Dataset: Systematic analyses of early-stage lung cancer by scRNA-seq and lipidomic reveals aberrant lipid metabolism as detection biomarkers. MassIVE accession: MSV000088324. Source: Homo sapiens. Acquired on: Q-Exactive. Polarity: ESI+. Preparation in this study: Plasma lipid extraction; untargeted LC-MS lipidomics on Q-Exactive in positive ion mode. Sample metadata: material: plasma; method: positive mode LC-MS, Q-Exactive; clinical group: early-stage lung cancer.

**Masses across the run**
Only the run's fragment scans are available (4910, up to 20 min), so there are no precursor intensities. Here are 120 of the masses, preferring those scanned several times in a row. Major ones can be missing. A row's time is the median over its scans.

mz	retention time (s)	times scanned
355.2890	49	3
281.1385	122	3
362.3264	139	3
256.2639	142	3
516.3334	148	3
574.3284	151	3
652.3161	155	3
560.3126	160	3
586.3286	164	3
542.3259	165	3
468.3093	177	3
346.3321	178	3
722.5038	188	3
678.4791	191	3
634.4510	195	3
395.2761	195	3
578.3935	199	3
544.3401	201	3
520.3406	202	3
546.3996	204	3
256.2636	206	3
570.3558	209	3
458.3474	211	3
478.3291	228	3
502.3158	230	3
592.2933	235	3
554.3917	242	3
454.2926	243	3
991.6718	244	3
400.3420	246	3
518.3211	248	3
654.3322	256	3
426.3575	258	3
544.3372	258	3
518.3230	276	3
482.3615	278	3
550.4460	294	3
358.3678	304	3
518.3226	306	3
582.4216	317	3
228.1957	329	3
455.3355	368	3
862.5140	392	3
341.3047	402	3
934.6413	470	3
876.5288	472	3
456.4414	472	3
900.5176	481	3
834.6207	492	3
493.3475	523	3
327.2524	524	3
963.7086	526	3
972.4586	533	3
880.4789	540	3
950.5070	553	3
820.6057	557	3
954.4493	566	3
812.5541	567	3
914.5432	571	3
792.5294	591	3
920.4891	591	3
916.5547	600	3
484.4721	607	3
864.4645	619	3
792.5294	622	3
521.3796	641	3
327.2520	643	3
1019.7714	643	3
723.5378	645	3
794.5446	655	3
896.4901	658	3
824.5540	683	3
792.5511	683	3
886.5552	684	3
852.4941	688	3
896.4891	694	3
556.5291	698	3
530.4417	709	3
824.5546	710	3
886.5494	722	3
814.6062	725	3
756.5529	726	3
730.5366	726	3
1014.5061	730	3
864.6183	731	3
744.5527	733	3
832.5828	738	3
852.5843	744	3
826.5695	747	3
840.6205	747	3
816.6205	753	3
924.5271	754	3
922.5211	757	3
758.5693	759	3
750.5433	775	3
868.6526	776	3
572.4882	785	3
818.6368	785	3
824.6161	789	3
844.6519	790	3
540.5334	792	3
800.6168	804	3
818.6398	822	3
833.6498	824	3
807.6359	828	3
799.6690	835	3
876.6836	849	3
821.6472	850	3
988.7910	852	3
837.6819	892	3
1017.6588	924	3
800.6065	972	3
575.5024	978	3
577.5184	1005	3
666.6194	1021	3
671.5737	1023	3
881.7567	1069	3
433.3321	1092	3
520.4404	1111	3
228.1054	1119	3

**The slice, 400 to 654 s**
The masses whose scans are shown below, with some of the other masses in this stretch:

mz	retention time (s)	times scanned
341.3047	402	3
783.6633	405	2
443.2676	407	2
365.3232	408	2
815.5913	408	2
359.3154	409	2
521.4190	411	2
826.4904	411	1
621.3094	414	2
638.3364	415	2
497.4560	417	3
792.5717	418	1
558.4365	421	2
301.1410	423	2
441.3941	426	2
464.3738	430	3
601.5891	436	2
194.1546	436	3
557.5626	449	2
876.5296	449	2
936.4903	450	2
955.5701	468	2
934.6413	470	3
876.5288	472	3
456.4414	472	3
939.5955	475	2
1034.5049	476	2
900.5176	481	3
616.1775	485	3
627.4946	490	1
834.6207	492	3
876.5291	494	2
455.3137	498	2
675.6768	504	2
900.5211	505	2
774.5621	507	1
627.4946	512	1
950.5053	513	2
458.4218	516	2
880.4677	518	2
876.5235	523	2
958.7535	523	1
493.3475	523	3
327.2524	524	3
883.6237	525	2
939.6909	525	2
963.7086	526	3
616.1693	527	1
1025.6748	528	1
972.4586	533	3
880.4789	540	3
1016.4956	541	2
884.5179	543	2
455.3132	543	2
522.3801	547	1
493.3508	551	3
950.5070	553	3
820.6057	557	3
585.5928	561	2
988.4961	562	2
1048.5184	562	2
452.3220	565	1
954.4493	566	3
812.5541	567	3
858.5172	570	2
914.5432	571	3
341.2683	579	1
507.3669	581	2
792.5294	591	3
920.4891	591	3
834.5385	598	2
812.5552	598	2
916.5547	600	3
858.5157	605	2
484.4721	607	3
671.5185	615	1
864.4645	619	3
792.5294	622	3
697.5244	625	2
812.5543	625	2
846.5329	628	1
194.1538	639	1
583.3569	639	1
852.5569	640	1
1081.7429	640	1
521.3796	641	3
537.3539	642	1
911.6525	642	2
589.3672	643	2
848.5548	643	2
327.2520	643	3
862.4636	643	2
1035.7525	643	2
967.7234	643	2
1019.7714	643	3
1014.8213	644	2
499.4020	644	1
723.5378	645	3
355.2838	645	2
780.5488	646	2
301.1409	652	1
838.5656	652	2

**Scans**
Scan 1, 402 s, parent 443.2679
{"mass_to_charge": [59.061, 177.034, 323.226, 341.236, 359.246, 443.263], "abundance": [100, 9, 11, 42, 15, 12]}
Fragments with one fitting formula: 59.061 C2H7N2+. Formula candidates: C21H39N4O4S+, score 0.18.

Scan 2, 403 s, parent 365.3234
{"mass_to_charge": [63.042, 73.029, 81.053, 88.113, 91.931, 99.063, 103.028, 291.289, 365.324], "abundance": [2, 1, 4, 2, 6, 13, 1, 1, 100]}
Fragments with one fitting formula: 88.113 C5H14N+, 73.029 C3H5O2+.

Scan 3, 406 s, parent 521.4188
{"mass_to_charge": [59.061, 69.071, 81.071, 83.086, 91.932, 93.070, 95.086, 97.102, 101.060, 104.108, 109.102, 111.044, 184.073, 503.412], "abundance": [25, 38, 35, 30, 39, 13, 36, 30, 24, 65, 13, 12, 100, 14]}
Precursor loses H2O to 503.412. Fragments with one fitting formula: 104.108 C5H14NO+, 97.102 C7H13+, 95.086 C7H11+, 81.071 C6H9+, 69.071 C5H9+. Commonly read as 104.108 (choline), though other structures fit.

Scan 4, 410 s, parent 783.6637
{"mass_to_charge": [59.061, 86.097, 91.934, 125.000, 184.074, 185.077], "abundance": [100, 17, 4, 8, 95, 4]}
Fragments with one fitting formula: 86.097 C5H12N+, 59.061 C2H7N2+.

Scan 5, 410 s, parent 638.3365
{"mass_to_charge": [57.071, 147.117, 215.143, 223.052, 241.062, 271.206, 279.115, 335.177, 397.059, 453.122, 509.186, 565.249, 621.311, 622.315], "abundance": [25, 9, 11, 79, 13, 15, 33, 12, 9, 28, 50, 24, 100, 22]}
Precursor loses NH3 to 621.311. [M+NH4]+ of C33H50O7P2; best candidate, uncertain: CC(C)(C)c1ccc(OP2OCC3(CO2)COP(=O)(Oc2ccc(C(C)(C)C)cc2C(C)(C)C)OC3)c(C(C)(C)C)c1.
Ranked candidates for C33H50O7P2 [M+NH4]+:
  CC(C)(C)c1ccc(OP2OCC3(CO2)COP(=O)(Oc2ccc(C(C)(C)C)cc2C(C)(C)C)OC3)c(C(C)(C)C)c1: 0.55
  none of these: 0.45

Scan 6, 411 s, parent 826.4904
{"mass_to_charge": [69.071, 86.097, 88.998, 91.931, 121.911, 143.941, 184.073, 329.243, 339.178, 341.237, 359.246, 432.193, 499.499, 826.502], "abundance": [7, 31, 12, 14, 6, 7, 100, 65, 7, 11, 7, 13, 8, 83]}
Fragments with one fitting formula: 86.097 C5H12N+, 69.071 C5H9+.

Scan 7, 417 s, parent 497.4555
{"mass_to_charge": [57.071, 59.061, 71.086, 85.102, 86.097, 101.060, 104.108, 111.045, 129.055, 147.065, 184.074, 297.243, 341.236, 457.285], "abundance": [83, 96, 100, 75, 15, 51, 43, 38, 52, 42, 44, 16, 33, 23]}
Fragments with one fitting formula: 104.108 C5H14NO+, 85.102 C6H13+, 71.086 C5H11+, 59.061 C2H7N2+, 57.071 C4H9+. Commonly read as 104.108 (choline), though other structures fit.

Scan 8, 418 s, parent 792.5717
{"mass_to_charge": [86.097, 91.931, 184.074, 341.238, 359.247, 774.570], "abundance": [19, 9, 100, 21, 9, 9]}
Likely the lipid PC 34:1;O2 (C42H82NO10P, [M+H]+).

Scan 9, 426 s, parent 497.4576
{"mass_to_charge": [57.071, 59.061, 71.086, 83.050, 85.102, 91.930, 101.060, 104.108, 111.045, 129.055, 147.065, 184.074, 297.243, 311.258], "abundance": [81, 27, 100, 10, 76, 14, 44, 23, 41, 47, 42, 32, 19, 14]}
Fragments with one fitting formula: 104.108 C5H14NO+, 85.102 C6H13+, 71.086 C5H11+, 59.061 C2H7N2+, 57.071 C4H9+. Commonly read as 104.108 (choline), though other structures fit.

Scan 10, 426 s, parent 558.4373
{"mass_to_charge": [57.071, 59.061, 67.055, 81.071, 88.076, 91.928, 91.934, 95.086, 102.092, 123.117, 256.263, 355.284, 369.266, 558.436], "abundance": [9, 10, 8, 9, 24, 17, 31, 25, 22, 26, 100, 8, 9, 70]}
Fragments with one fitting formula: 95.086 C7H11+, 88.076 C4H10NO+, 81.071 C6H9+, 59.061 C2H7N2+, 57.071 C4H9+.

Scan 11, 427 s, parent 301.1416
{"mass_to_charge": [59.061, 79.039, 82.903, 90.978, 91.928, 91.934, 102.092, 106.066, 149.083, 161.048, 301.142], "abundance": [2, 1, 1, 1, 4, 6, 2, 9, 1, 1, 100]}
Fragments with one fitting formula: 106.066 C7H8N+, 79.039 C2H7O3+, 59.061 C2H7N2+.

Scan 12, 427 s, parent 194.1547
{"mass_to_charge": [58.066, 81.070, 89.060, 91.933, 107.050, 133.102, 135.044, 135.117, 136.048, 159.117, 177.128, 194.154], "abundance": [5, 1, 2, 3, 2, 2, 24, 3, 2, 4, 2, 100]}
Precursor loses H2O + NH3 to 159.117. Likely formula C12H19NO ([M+H]+, ion C12H20NO+).

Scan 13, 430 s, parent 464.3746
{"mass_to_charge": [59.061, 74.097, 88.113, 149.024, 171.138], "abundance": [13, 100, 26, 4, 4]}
Best ion formula, uncertain: C28H50NO4+. A better scan would help confirm this.

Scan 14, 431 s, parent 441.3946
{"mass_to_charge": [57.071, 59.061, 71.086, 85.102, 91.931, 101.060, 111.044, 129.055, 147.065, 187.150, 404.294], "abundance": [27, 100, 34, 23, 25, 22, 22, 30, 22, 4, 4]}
Assigned ions: 129.055 C6H9O3+, 71.086 C5H11+, 57.071 C4H9+. Likely formula C27H52O4 ([M+H]+, ion C27H53O4+). Likely class: Fatty Acyls.
Ranked candidates for C27H52O4 [M+H]+:
  CCCCCCCCCCCCCOC(=O)CCCCC(=O)OCCCCCCCC (in silico): 0.14
  none of these: 0.86

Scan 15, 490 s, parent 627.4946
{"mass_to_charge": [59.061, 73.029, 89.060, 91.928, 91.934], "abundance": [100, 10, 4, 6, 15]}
Fragments with one fitting formula: 73.029 C3H5O2+, 59.061 C2H7N2+. Formula candidates: C35H67N2O7+, score 0.12.

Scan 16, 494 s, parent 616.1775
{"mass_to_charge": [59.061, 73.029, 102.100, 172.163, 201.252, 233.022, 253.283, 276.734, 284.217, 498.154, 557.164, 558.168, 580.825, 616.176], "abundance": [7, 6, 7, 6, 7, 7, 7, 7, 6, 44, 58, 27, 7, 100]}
Fragments with one fitting formula: 73.029 C3H5O2+, 59.061 C2H7N2+.

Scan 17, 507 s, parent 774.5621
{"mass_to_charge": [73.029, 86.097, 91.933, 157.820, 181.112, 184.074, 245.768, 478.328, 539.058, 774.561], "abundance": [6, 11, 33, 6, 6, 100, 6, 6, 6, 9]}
Likely the lipid PC 34:2;O (C42H80NO9P, [M+H]+).

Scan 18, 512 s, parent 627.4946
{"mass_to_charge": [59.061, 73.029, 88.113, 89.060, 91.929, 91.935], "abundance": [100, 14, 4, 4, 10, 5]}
Fragments with one fitting formula: 73.029 C3H5O2+, 59.061 C2H7N2+. Formula candidates: C35H67N2O7+, score 0.18.

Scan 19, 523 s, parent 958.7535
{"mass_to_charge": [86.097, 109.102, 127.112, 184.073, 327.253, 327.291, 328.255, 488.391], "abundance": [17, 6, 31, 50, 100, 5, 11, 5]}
Fragments with one fitting formula: 109.102 C8H13+, 86.097 C5H12N+.

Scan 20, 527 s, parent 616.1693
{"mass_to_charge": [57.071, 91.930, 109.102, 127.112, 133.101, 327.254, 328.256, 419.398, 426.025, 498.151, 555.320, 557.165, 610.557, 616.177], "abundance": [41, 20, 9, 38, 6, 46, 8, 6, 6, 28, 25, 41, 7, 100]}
Fragments with one fitting formula: 109.102 C8H13+, 57.071 C4H9+.

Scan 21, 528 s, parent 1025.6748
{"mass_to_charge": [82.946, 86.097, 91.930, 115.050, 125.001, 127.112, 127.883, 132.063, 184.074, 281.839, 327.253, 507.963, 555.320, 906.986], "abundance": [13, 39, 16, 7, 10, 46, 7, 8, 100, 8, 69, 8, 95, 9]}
Fragments with one fitting formula: 115.050 C4H7N2O2+, 86.097 C5H12N+.

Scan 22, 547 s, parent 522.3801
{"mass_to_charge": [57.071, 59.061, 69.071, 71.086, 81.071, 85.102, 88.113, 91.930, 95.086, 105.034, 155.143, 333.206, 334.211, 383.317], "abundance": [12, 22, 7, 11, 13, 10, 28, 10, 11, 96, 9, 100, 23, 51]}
Best ion formula, uncertain: C30H52NO6+.

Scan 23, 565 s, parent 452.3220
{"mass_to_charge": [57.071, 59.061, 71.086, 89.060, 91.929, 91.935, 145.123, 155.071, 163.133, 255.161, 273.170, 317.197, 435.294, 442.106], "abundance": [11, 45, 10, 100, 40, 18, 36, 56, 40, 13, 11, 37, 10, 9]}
Fragment formulas: 163.133 C8H19O3+, 155.071 C8H11O3+, 145.123 C8H17O2+, 89.060 C4H9O2+, 71.086 C5H11+, 57.071 C4H9+. [M+NH4]+ of C22H42O8; probably Bis[2-(2-butoxyethoxy)ethyl] hexandioate, CCCCOCCOCCOC(=O)CCCCC(=O)OCCOCCOCCCC or a near isomer.
Ranked candidates for C22H42O8 [M+NH4]+:
  Bis[2-(2-butoxyethoxy)ethyl] hexandioate, CCCCOCCOCCOC(=O)CCCCC(=O)OCCOCCOCCCC: 0.34
  bis[2-[2-(2-methylpropoxy)ethoxy]ethyl] hexanedioate, CC(C)COCCOCCOC(=O)CCCCC(=O)OCCOCCOCC(C)C: 0.04
  bis[2-(2-butoxyethoxy)ethyl] 2-propylpropanedioate, CCCCOCCOCCOC(=O)C(CCC)C(=O)OCCOCCOCCCC: 0.04
  none of these: 0.58

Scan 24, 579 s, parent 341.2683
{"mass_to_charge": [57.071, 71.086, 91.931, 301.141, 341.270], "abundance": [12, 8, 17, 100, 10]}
The ion is C20H37O4+. A better scan would help confirm this. Much of the strong signal is not assigned to this ion.

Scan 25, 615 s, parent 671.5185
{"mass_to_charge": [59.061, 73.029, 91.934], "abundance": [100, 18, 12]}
Fragments with one fitting formula: 73.029 C3H5O2+, 59.061 C2H7N2+.

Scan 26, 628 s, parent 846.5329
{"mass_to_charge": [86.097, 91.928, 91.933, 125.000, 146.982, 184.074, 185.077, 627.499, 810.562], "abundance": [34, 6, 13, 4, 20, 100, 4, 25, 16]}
Precursor loses HCl to 810.562. Fragments with one fitting formula: 86.097 C5H12N+.

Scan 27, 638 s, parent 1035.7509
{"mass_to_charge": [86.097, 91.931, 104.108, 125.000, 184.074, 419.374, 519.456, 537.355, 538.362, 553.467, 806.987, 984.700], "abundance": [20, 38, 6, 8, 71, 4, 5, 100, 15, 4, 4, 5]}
Fragments with one fitting formula: 104.108 C5H14NO+, 86.097 C5H12N+.

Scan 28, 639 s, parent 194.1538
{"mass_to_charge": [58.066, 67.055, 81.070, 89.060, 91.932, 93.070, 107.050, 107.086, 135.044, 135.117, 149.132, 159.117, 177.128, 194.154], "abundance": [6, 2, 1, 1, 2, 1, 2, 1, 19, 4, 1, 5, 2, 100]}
Precursor loses H2O + NH3 to 159.117. Likely formula C12H19NO ([M+H]+, ion C12H20NO+).

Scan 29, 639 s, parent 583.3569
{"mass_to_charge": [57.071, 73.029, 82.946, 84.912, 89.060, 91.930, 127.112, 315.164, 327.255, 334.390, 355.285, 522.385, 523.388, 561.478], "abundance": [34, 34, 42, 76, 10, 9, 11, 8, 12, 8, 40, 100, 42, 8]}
Fragments with one fitting formula: 89.060 C4H9O2+, 73.029 C3H5O2+, 57.071 C4H9+.

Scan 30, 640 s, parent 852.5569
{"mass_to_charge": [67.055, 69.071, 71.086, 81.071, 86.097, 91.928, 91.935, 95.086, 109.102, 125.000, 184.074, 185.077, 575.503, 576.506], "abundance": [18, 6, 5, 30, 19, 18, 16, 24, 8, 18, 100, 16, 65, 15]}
The ion is C43H83NO13P+. A better scan would help confirm this.

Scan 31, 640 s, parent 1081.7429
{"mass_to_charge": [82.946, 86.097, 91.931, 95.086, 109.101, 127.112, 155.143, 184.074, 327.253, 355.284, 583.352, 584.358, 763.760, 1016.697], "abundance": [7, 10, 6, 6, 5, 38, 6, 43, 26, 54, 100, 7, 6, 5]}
Fragments with one fitting formula: 95.086 C7H11+, 86.097 C5H12N+.

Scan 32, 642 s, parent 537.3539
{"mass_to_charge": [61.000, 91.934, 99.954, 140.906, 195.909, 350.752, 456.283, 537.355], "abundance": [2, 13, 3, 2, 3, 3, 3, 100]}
Best ion formula, uncertain: C29H54KO6+. Another ion of the same compound would help confirm this.

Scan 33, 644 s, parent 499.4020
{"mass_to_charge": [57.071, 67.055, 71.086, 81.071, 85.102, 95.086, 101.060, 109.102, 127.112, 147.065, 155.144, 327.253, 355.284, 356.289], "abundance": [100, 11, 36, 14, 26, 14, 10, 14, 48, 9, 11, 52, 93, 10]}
Best ion formula, uncertain: C29H55O6+. Another ion of the same compound would help confirm this.

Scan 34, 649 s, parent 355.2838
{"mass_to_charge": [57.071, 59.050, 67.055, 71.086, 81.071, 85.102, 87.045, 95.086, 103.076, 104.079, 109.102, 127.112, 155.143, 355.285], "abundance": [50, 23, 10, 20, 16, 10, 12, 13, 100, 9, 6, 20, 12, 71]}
The ion is C21H39O4+. A better scan would help confirm this.

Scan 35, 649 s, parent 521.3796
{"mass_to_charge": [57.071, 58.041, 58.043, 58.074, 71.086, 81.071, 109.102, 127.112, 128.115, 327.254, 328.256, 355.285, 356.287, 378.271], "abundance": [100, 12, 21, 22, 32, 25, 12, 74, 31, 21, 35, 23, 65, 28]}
Best ion formula, uncertain: C29H54NaO6+.

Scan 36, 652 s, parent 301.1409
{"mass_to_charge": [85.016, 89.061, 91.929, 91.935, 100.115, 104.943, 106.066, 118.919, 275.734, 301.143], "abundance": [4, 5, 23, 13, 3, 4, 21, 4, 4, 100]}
Fragments with one fitting formula: 106.066 C7H8N+, 89.061 C4H9O2+. Commonly read as 89.061 (polyethylene glycol unit), though other structures fit.

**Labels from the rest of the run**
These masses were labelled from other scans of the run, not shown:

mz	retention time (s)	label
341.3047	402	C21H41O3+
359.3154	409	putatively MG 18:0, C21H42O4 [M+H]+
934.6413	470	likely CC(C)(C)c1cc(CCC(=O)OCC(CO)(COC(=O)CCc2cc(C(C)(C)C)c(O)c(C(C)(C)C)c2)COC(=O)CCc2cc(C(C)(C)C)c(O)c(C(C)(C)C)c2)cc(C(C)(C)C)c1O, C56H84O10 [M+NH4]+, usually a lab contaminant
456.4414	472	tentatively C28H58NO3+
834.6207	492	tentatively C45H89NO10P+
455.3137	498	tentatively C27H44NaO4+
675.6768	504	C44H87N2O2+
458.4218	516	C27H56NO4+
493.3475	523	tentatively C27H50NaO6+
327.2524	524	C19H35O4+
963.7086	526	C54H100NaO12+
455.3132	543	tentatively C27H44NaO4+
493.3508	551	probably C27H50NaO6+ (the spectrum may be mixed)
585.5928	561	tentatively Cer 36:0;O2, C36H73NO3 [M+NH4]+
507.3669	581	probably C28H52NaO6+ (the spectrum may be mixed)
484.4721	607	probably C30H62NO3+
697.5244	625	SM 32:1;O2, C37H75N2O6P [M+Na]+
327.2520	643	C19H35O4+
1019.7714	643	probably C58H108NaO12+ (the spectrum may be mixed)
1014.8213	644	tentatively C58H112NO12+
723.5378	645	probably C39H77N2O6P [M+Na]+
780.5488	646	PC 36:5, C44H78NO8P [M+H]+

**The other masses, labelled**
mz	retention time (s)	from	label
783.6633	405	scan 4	unknown
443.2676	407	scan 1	unknown
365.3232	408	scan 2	unknown
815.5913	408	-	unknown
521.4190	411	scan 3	unknown
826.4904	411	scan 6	unknown
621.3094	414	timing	probably [M+H]+ of the molecule that gives 638.3364 (C33H50O7P2), usually a lab contaminant
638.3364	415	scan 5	tentatively CC(C)(C)c1ccc(OP2OCC3(CO2)COP(=O)(Oc2ccc(C(C)(C)C)cc2C(C)(C)C)OC3)c(C(C)(C)C)c1, C33H50O7P2 [M+NH4]+, usually a lab contaminant
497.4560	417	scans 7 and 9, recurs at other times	unknown (perhaps background, or a peak's tail)
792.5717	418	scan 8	likely PC 34:1;O2, C42H82NO10P [M+H]+
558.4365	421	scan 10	unknown
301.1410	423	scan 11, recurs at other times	unknown (perhaps background, or a peak's tail)
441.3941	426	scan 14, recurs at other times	probably C27H52O4 [M+H]+ (perhaps background, or a peak's tail)
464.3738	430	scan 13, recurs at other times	tentatively C28H50NO4+ (perhaps background, or a peak's tail)
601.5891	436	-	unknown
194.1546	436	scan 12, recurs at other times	probably C12H19NO [M+H]+ (perhaps background, or a peak's tail)
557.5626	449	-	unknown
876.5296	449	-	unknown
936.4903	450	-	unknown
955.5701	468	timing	probably [M+K]+ of the molecule that gives 934.6413 (C56H84O10), usually a lab contaminant
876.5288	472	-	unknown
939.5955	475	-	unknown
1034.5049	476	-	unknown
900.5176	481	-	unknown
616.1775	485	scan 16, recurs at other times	unknown (perhaps background, or a peak's tail)
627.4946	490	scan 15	unknown
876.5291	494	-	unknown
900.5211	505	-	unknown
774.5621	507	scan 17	likely PC 34:2;O, C42H80NO9P [M+H]+
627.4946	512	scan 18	unknown
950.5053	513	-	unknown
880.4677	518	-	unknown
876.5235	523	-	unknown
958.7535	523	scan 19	unknown
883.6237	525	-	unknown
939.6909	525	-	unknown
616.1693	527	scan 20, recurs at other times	unknown (perhaps background, or a peak's tail)
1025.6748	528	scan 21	unknown
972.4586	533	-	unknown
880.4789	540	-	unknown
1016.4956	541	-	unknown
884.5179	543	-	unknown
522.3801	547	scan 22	tentatively C30H52NO6+
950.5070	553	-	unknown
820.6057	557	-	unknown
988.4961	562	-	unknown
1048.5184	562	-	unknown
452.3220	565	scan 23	likely Bis[2-(2-butoxyethoxy)ethyl] hexandioate or an isomer, C22H42O8 [M+NH4]+, usually a lab contaminant
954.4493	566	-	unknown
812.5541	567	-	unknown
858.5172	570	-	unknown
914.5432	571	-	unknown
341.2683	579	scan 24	probably C20H37O4+ (the spectrum may be mixed)
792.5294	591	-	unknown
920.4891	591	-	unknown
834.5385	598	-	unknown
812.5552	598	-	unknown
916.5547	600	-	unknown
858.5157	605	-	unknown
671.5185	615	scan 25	unknown
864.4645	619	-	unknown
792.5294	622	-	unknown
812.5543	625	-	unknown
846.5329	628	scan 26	unknown
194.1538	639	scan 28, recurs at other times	probably C12H19NO [M+H]+ (perhaps background, or a peak's tail)
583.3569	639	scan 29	unknown
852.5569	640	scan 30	probably C43H83NO13P+
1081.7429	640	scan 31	unknown
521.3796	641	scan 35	tentatively C29H54NaO6+
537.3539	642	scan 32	tentatively C29H54KO6+
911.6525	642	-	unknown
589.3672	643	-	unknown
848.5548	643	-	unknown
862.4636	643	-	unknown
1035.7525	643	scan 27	unknown
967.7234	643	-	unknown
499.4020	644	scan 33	tentatively C29H55O6+
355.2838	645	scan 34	probably C21H39O4+
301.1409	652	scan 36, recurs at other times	unknown (perhaps background, or a peak's tail)
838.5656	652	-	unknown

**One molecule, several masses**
- At 415 s, 2 masses probably come from one molecule, tentatively CC(C)(C)c1ccc(OP2OCC3(CO2)COP(=O)(Oc2ccc(C(C)(C)C)cc2C(C)(C)C)OC3)c(C(C)(C)C)c1 (C33H50O7P2), usually a lab contaminant: 638.3364 [M+NH4]+ and 621.3094 [M+H]+.
- At 470 s, 2 masses probably come from one molecule, likely CC(C)(C)c1cc(CCC(=O)OCC(CO)(COC(=O)CCc2cc(C(C)(C)C)c(O)c(C(C)(C)C)c2)COC(=O)CCc2cc(C(C)(C)C)c(O)c(C(C)(C)C)c2)cc(C(C)(C)C)c1O (C56H84O10), usually a lab contaminant: 934.6413 [M+NH4]+ and 955.5701 [M+K]+.